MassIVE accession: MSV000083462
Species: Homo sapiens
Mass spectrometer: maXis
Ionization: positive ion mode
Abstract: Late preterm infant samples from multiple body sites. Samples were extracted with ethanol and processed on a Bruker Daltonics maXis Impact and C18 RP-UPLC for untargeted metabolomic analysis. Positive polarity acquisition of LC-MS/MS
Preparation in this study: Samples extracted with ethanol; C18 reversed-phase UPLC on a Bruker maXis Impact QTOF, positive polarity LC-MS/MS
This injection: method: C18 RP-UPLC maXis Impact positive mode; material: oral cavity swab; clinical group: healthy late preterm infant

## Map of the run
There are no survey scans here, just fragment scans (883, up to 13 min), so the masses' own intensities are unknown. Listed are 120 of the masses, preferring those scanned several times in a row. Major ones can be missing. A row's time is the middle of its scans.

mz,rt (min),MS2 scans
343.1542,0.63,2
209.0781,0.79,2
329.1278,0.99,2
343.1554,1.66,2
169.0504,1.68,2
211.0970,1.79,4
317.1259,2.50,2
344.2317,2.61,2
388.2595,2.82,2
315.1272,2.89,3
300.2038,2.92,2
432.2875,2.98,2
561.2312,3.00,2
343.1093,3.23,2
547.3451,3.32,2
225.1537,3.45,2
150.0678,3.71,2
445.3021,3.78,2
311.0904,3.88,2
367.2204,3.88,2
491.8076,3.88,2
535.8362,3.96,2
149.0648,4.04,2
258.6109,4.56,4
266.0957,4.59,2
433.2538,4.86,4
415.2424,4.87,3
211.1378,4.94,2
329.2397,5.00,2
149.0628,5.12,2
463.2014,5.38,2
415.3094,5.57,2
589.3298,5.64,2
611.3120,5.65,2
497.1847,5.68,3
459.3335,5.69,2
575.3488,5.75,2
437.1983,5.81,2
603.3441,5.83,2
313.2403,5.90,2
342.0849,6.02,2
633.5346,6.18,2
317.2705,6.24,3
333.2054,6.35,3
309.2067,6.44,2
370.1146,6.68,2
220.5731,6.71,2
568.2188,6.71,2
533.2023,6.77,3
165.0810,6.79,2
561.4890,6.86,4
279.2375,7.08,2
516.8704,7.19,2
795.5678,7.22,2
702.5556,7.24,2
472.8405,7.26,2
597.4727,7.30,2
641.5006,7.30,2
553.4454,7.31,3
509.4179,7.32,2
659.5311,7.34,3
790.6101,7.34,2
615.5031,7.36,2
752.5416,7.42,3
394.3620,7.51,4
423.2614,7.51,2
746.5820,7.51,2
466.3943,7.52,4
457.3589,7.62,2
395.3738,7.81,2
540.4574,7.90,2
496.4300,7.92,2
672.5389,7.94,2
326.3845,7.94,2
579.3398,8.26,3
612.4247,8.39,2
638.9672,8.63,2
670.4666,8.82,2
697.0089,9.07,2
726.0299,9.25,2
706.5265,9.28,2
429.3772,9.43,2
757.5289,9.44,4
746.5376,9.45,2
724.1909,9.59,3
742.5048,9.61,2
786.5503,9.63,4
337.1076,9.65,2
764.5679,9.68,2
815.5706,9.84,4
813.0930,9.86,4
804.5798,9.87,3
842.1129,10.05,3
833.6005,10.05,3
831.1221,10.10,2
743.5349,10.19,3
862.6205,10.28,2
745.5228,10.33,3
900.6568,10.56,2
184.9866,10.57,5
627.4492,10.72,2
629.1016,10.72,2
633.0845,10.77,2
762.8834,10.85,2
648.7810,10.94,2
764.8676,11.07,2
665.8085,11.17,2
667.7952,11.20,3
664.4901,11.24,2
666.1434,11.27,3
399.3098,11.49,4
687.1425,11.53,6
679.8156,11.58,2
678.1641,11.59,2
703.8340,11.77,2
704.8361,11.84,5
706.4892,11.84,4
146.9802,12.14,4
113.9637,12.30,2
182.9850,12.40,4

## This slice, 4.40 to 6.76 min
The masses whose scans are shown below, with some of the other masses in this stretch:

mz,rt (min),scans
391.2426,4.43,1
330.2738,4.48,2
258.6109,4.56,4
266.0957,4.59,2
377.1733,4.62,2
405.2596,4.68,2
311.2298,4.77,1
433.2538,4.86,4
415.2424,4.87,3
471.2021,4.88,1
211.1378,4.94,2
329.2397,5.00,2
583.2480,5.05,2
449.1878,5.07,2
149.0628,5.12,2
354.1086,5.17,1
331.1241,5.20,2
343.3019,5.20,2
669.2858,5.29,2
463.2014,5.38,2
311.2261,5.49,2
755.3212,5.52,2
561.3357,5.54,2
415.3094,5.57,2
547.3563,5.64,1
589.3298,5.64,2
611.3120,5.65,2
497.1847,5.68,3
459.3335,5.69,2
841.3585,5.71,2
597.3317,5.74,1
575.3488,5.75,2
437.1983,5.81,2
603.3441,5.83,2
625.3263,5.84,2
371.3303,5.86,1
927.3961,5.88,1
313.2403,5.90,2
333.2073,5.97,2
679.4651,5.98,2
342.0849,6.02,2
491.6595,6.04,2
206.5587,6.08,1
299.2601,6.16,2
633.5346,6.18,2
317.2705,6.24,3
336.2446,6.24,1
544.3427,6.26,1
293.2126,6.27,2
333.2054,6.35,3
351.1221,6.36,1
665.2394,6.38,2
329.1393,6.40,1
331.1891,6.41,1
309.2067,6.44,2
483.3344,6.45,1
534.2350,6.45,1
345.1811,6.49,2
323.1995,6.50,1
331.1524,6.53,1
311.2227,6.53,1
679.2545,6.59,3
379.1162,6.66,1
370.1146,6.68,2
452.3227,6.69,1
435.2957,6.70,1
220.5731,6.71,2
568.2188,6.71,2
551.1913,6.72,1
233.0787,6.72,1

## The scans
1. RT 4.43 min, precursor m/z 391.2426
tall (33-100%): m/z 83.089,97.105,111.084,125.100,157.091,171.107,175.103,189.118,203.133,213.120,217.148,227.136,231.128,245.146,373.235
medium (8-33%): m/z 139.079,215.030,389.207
Tentative composition C21H36NaO5+. This spectrum alone may not be enough to confirm it. Some main peaks are unassigned, so the spectrum may be mixed.

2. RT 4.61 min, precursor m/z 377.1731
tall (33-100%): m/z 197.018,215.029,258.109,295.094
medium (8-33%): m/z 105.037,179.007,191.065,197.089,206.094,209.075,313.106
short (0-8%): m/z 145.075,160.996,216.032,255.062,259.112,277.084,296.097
Tentative composition C19H30KO5+. Another ion of the same compound would help confirm this. Some main peaks are unassigned, so the spectrum may be mixed.

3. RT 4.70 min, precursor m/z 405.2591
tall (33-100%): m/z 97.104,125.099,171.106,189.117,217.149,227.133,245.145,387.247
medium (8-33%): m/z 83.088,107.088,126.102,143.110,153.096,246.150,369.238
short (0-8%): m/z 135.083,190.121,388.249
Precursor loses H2O to 387.247, 2 H2O to 369.238. Formula: undetermined. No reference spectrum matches.

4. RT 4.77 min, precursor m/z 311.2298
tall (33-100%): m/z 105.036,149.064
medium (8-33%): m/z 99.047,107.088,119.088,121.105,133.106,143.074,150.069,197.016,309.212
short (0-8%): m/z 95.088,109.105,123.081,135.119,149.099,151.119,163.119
Small ions: 135.119 C10H15+, 107.088 C8H11+. Formula: undetermined. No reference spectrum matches.

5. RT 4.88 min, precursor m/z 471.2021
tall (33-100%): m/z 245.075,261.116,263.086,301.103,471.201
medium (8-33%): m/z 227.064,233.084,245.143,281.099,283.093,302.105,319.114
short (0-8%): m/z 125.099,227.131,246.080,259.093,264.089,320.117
Tentative composition C24H32NaO8+. This scan alone may not settle the call.

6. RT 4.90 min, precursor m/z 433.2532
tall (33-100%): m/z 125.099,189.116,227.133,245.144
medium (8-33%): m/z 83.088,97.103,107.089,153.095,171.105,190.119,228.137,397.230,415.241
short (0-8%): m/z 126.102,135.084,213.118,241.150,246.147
Precursor loses H2O to 415.241. Small ions: 97.103 C7H13+. Formula: undetermined. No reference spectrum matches.

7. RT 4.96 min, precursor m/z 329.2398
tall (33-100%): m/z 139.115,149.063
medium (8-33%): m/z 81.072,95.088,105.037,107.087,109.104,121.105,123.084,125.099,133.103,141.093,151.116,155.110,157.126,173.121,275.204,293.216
Small ions: 107.087 C8H11+, 81.072 C6H9+. Formula: undetermined. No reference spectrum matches.

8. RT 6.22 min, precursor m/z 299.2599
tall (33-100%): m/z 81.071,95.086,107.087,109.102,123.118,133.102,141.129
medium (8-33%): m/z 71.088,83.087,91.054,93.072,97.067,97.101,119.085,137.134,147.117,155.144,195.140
Level 3: related to FA 18:2;O, with +H2 (+2.0157 Da). Likely C18H34O3, observed as [M+H]+. The link is tentative.
Peak formulas, by exact mass:
  155.144 = C10H19O+
  147.117 = C11H15+
  141.129 = C9H17O+
  137.134 = C10H17+
  133.102 = C10H13+
  123.118 = C9H15+
  119.085 = C9H11+
  109.102 = C8H13+
  107.087 = C8H11+
  97.101 = C7H13+
  97.067 = C6H9O+
  95.086 = C7H11+
  93.072 = C7H9+
  91.054 = C7H7+
  83.087 = C6H11+
  81.071 = C6H9+

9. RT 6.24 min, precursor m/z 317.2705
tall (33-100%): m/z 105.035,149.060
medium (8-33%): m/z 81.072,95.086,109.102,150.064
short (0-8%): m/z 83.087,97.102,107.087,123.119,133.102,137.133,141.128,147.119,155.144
Ion C18H37O4+, likely [M+H]+ of C18H36O4; structure open.

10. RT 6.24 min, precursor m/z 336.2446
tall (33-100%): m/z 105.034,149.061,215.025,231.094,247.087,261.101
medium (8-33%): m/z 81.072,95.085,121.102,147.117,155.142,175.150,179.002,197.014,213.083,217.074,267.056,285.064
Small ions: 121.102 C9H13+. Formula: undetermined. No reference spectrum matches.

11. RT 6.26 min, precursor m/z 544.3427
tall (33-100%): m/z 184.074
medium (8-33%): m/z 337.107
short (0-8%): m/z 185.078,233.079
A weak lead: LPC 20:4, C28H50NO7P, [M+H]+. (p = 0.52)

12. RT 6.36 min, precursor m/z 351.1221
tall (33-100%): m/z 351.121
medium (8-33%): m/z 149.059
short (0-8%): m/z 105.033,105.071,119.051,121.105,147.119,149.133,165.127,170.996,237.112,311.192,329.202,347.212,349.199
Ion formula C21H19O5+; adduct and structure open. This scan alone may not settle the call.

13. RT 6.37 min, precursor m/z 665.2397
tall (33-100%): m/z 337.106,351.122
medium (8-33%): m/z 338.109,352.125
Candidate ion formulas, none certain: C39H37O10+, score 0.18. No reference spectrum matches.

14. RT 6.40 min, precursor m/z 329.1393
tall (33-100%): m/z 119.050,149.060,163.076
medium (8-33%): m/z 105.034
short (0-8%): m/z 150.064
[M+H]+ of C19H20O5; best candidate, uncertain: 2-(2-benzoyloxyethoxy)ethyl 4-methylbenzoate, Cc1ccc(C(=O)OCCOCCOC(=O)c2ccccc2)cc1. (p = 0.61).
Chance of each structure for C19H20O5 [M+H]+:
  2-(2-benzoyloxyethoxy)ethyl 4-methylbenzoate, Cc1ccc(C(=O)OCCOCCOC(=O)c2ccccc2)cc1, p=0.61
  not listed, p=0.39
Peak formulas, by exact mass:
  163.076 = C10H11O2+
  149.060 = C9H9O2+
  119.050 = C8H7O+
  105.034 = C7H5O+

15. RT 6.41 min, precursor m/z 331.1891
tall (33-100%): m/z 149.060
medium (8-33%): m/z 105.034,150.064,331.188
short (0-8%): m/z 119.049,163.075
[M+Na]+ of C18H28O4; best candidate, uncertain: 2-(2-heptoxyethoxy)ethyl benzoate, CCCCCCCOCCOCCOC(=O)c1ccccc1. (p = 0.58).
Chance of each structure for C18H28O4 [M+Na]+:
  2-(2-heptoxyethoxy)ethyl benzoate, CCCCCCCOCCOCCOC(=O)c1ccccc1, p=0.58
  not listed, p=0.42
Peak formulas, by exact mass:
  331.188 = C18H28NaO4+ precursor
  149.060 = C9H9O2+
  119.049 = C8H7O+
  105.034 = C7H5O+

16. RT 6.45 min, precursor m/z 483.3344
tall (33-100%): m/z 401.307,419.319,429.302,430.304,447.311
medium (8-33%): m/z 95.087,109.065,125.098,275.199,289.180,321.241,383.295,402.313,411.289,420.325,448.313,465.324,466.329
Ion C27H47O7+, likely [M+H]+ of C27H46O7; structure open. (p = 0.76).
Peak formulas, by exact mass:
  465.324 = C27H45O6+
  447.311 = C27H43O5+
  429.302 = C27H41O4+
  419.319 = C26H43O4+
  411.289 = C27H39O3+
  401.307 = C26H41O3+
  383.295 = C26H39O2+
  321.241 = C20H33O3+
  275.199 = C18H27O2+
  125.098 = C8H13O+
  109.065 = C7H9O+
  95.087 = C7H11+

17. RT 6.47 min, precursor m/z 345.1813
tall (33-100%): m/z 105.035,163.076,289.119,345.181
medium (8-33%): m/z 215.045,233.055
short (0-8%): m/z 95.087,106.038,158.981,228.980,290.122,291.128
Ion C15H31NaO5P+, likely [M+Na]+ of C15H31O5P; structure open. (p = 0.73). Class: Organic phosphonic acids and derivatives. This scan alone may not settle the call.
Chance of each structure for C15H31O5P [M+Na]+:
  butyl 3-dibutoxyphosphorylpropanoate, CCCCOC(=O)CCP(=O)(OCCCC)OCCCC, p=0.33
  butyl 2-dibutoxyphosphorylpropanoate, CCCCOC(=O)C(C)P(=O)(OCCCC)OCCCC, p=0.05
  not listed, p=0.62
Peak formulas, by exact mass:
  345.181 = C15H31NaO5P+ precursor
  289.119 = C11H23NaO5P+
  233.055 = C7H15NaO5P+
  215.045 = C7H13NaO4P+
  163.076 = C10H11O2+
  158.981 = C3H5NaO4P+
  105.035 = C7H5O+
  95.087 = C7H11+

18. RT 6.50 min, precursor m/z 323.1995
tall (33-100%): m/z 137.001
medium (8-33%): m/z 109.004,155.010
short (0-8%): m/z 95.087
Elutes with scan 17, and the two masses fit one molecule, C15H31O5P, as [M+Na]+ there and [M+H]+ here. [M+H]+ of C15H31O5P, probably butyl 3-dibutoxyphosphorylpropanoate, CCCCOC(=O)CCP(=O)(OCCCC)OCCCC. (p = 0.71). Class: Organic phosphonic acids and derivatives.
Chance of each structure for C15H31O5P [M+H]+:
  butyl 3-dibutoxyphosphorylpropanoate, CCCCOC(=O)CCP(=O)(OCCCC)OCCCC, p=0.71
  not listed, p=0.29
Peak formulas, by exact mass:
  155.010 = C3H8O5P+
  137.001 = C3H6O4P+
  109.004 = C2H6O3P+
  95.087 = C7H11+

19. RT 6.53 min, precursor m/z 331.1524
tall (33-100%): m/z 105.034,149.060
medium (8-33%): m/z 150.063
Formula: undetermined. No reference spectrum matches.

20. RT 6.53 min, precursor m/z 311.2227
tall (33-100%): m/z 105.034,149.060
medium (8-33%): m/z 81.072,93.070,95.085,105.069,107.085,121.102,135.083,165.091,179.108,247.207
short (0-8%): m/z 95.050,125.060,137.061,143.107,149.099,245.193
Tentative composition C18H31O4+. (p = 0.76).
Peak formulas, by exact mass:
  247.207 = C17H27O+
  245.193 = C17H25O+
  179.108 = C11H15O2+
  165.091 = C10H13O2+
  149.060 = C9H9O2+
  143.107 = C8H15O2+
  137.061 = C8H9O2+
  135.083 = C9H11O+
  125.060 = C7H9O2+
  121.102 = C9H13+
  107.085 = C8H11+
  105.069 = C8H9+
  105.034 = C7H5O+
  95.085 = C7H11+
  95.050 = C6H7O+
  93.070 = C7H9+
  81.072 = C6H9+

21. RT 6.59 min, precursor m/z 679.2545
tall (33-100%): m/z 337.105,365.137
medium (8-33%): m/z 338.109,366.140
Tentative composition C38H40NaO10+. Another ion of the same compound would help confirm this. (p = 0.63)

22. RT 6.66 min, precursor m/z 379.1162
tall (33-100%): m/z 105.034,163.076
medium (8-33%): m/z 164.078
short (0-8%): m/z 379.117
Ion C20H20NaO6+, likely [M+Na]+ of C20H20O6; structure open. (p = 0.81).
Chance of each structure for C20H20O6 [M+Na]+:
  CC(COC(=O)C(C)OC(=O)c1ccccc1)OC(=O)c1ccccc1 (in silico), p=0.06
  CC(COC(=O)c1ccccc1)OC(=O)C(C)OC(=O)c1ccccc1 (in silico), p=0.04
  not listed, p=0.90
Peak formulas, by exact mass:
  379.117 = C20H20NaO6+ precursor
  163.076 = C10H11O2+
  105.034 = C7H5O+

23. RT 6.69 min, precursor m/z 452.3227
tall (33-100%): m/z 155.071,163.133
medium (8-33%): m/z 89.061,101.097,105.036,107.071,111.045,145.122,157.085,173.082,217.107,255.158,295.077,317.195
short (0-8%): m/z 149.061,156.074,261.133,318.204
[M+NH4]+ of C22H42O8; best candidate, uncertain: Bis[2-(2-butoxyethoxy)ethyl] hexandioate, CCCCOCCOCCOC(=O)CCCCC(=O)OCCOCCOCCCC. (p = 0.67).
Chance of each structure for C22H42O8 [M+NH4]+:
  Bis[2-(2-butoxyethoxy)ethyl] hexandioate, CCCCOCCOCCOC(=O)CCCCC(=O)OCCOCCOCCCC, p=0.67
  bis[2-[2-(2-methylpropoxy)ethoxy]ethyl] hexanedioate, CC(C)COCCOCCOC(=O)CCCCC(=O)OCCOCCOCC(C)C, p=0.05
  not listed, p=0.28
Peak formulas, by exact mass:
  217.107 = C10H17O5+
  173.082 = C8H13O4+
  163.133 = C8H19O3+
  157.085 = C8H13O3+
  155.071 = C8H11O3+
  149.061 = C9H9O2+
  145.122 = C8H17O2+
  111.045 = C6H7O2+
  107.071 = C4H11O3+
  101.097 = C6H13O+
  89.061 = C4H9O2+

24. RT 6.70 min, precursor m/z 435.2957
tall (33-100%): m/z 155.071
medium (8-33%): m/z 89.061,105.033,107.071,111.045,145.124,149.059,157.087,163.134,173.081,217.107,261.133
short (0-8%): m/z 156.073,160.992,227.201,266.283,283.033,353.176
Elutes with scan 23, and the two masses fit one molecule, C22H42O8, as [M+NH4]+ there and [M+H]+ here. [M+H]+ of C22H42O8. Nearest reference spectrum Bis[2-(2-butoxyethoxy)ethyl] hexandioate, CCCCOCCOCCOC(=O)CCCCC(=O)OCCOCCOCCCC; the fit is partial, so an isomer is as likely.
Peak formulas, by exact mass:
  261.133 = C12H21O6+
  217.107 = C10H17O5+
  173.081 = C8H13O4+
  163.134 = C8H19O3+
  157.087 = C8H13O3+
  155.071 = C8H11O3+
  145.124 = C8H17O2+
  111.045 = C6H7O2+
  107.071 = C4H11O3+
  89.061 = C4H9O2+

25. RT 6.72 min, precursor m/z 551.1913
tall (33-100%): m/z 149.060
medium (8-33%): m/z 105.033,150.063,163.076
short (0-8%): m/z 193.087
Ion C30H31O10+, likely [M+H]+ of C30H30O10; structure open. (p = 0.85).
Chance of each structure for C30H30O10 [M+H]+:
  O=C(OCCOCCOC(=O)c1ccccc1C(=O)OCCOCCOC(=O)c1ccccc1)c1ccccc1 (in silico), p=0.19
  not listed, p=0.81
Peak formulas, by exact mass:
  193.087 = C11H13O3+
  163.076 = C10H11O2+
  149.060 = C9H9O2+
  105.033 = C7H5O+

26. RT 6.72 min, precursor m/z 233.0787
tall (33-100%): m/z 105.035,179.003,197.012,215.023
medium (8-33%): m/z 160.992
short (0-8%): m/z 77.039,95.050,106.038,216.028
Ion formula C11H14NaO4+; adduct and structure open. Another ion of the same compound would help confirm this. Some main peaks are unassigned, so the spectrum may be mixed.

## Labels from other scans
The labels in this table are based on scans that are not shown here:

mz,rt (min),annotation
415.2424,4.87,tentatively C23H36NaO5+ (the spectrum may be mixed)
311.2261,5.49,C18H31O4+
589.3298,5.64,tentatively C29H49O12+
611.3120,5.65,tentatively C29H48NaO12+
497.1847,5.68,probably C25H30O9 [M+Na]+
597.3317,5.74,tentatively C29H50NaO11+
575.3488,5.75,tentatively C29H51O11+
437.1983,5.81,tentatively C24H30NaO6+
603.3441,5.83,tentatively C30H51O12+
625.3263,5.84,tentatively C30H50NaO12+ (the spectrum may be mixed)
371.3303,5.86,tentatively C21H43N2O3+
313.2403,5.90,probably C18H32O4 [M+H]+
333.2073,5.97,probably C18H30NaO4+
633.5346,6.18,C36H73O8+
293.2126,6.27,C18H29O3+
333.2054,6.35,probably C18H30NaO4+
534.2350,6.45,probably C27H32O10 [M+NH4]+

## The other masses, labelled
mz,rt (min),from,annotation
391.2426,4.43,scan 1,tentatively C21H36NaO5+ (the spectrum may be mixed)
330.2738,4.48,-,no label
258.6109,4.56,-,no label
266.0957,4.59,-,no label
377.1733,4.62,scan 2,tentatively C19H30KO5+ (the spectrum may be mixed)
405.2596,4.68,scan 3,no label
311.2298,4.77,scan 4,no label
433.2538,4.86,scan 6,no label
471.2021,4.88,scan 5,tentatively C24H32NaO8+
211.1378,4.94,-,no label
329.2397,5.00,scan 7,no label
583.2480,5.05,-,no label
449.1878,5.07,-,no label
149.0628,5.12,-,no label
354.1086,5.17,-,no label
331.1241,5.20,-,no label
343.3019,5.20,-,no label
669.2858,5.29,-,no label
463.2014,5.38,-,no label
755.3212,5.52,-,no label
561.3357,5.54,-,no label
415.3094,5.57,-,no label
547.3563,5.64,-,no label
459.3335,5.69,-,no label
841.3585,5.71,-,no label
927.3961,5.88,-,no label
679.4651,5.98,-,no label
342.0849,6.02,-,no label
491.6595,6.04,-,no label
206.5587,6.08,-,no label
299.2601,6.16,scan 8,probably C18H34O3 [M+H]+
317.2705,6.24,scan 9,probably C18H36O4 [M+H]+
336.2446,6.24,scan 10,no label
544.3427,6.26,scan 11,"tentatively LPC 20:4, C28H50NO7P [M+H]+"
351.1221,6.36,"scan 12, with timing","probably C21H19O5+, though it may just be [M+Na]+ of the molecule that gives 329.1393 (tentatively 2-(2-benzoyloxyethoxy)ethyl 4-methylbenzoate), usually a lab contaminant"
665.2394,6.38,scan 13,no label
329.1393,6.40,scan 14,"tentatively 2-(2-benzoyloxyethoxy)ethyl 4-methylbenzoate, C19H20O5 [M+H]+, usually a lab contaminant"
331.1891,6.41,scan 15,"tentatively 2-(2-heptoxyethoxy)ethyl benzoate, C18H28O4 [M+Na]+, usually a lab contaminant"
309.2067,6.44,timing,"probably [M+H]+ of the molecule that gives 331.1891 (tentatively 2-(2-heptoxyethoxy)ethyl benzoate), usually a lab contaminant"
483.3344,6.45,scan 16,probably C27H46O7 [M+H]+
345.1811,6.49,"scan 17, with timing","probably [M+Na]+ of the molecule that gives 323.1995 (likely butyl 3-dibutoxyphosphorylpropanoate), usually a lab contaminant"
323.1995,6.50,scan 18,"likely butyl 3-dibutoxyphosphorylpropanoate, C15H31O5P [M+H]+, usually a lab contaminant"
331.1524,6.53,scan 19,no label
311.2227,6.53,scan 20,tentatively C18H31O4+
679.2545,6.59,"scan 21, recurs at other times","tentatively C38H40NaO10+ (perhaps background, or a peak's tail)"
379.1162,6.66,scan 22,probably C20H20O6 [M+Na]+
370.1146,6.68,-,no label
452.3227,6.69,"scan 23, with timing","probably [M+NH4]+ of the molecule that gives 435.2957 (tentatively Bis[2-(2-butoxyethoxy)ethyl] hexandioate or an isomer), usually a lab contaminant"
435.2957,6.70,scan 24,"tentatively Bis[2-(2-butoxyethoxy)ethyl] hexandioate or an isomer, C22H42O8 [M+H]+, usually a lab contaminant"
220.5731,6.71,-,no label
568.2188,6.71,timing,probably [M+NH4]+ of the molecule that gives 551.1913 (C30H30O10)
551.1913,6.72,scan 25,probably C30H30O10 [M+H]+
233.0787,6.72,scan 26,probably C11H14NaO4+ (the spectrum may be mixed)

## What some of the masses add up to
- At 6.41 min, 2 masses probably come from one molecule, tentatively 2-(2-heptoxyethoxy)ethyl benzoate (C18H28O4), usually a lab contaminant: 331.1891 [M+Na]+ and 309.2067 [M+H]+.
- At 6.50 min, 2 masses probably come from one molecule, likely butyl 3-dibutoxyphosphorylpropanoate (C15H31O5P), usually a lab contaminant: 323.1995 [M+H]+ and 345.1811 [M+Na]+.
- At 6.70 min, 2 masses probably come from one molecule, tentatively Bis[2-(2-butoxyethoxy)ethyl] hexandioate or an isomer (C22H42O8), usually a lab contaminant: 435.2957 [M+H]+ and 452.3227 [M+NH4]+.
- At 6.72 min, 2 masses probably come from one molecule, C30H30O10: 551.1913 [M+H]+ and 568.2188 [M+NH4]+.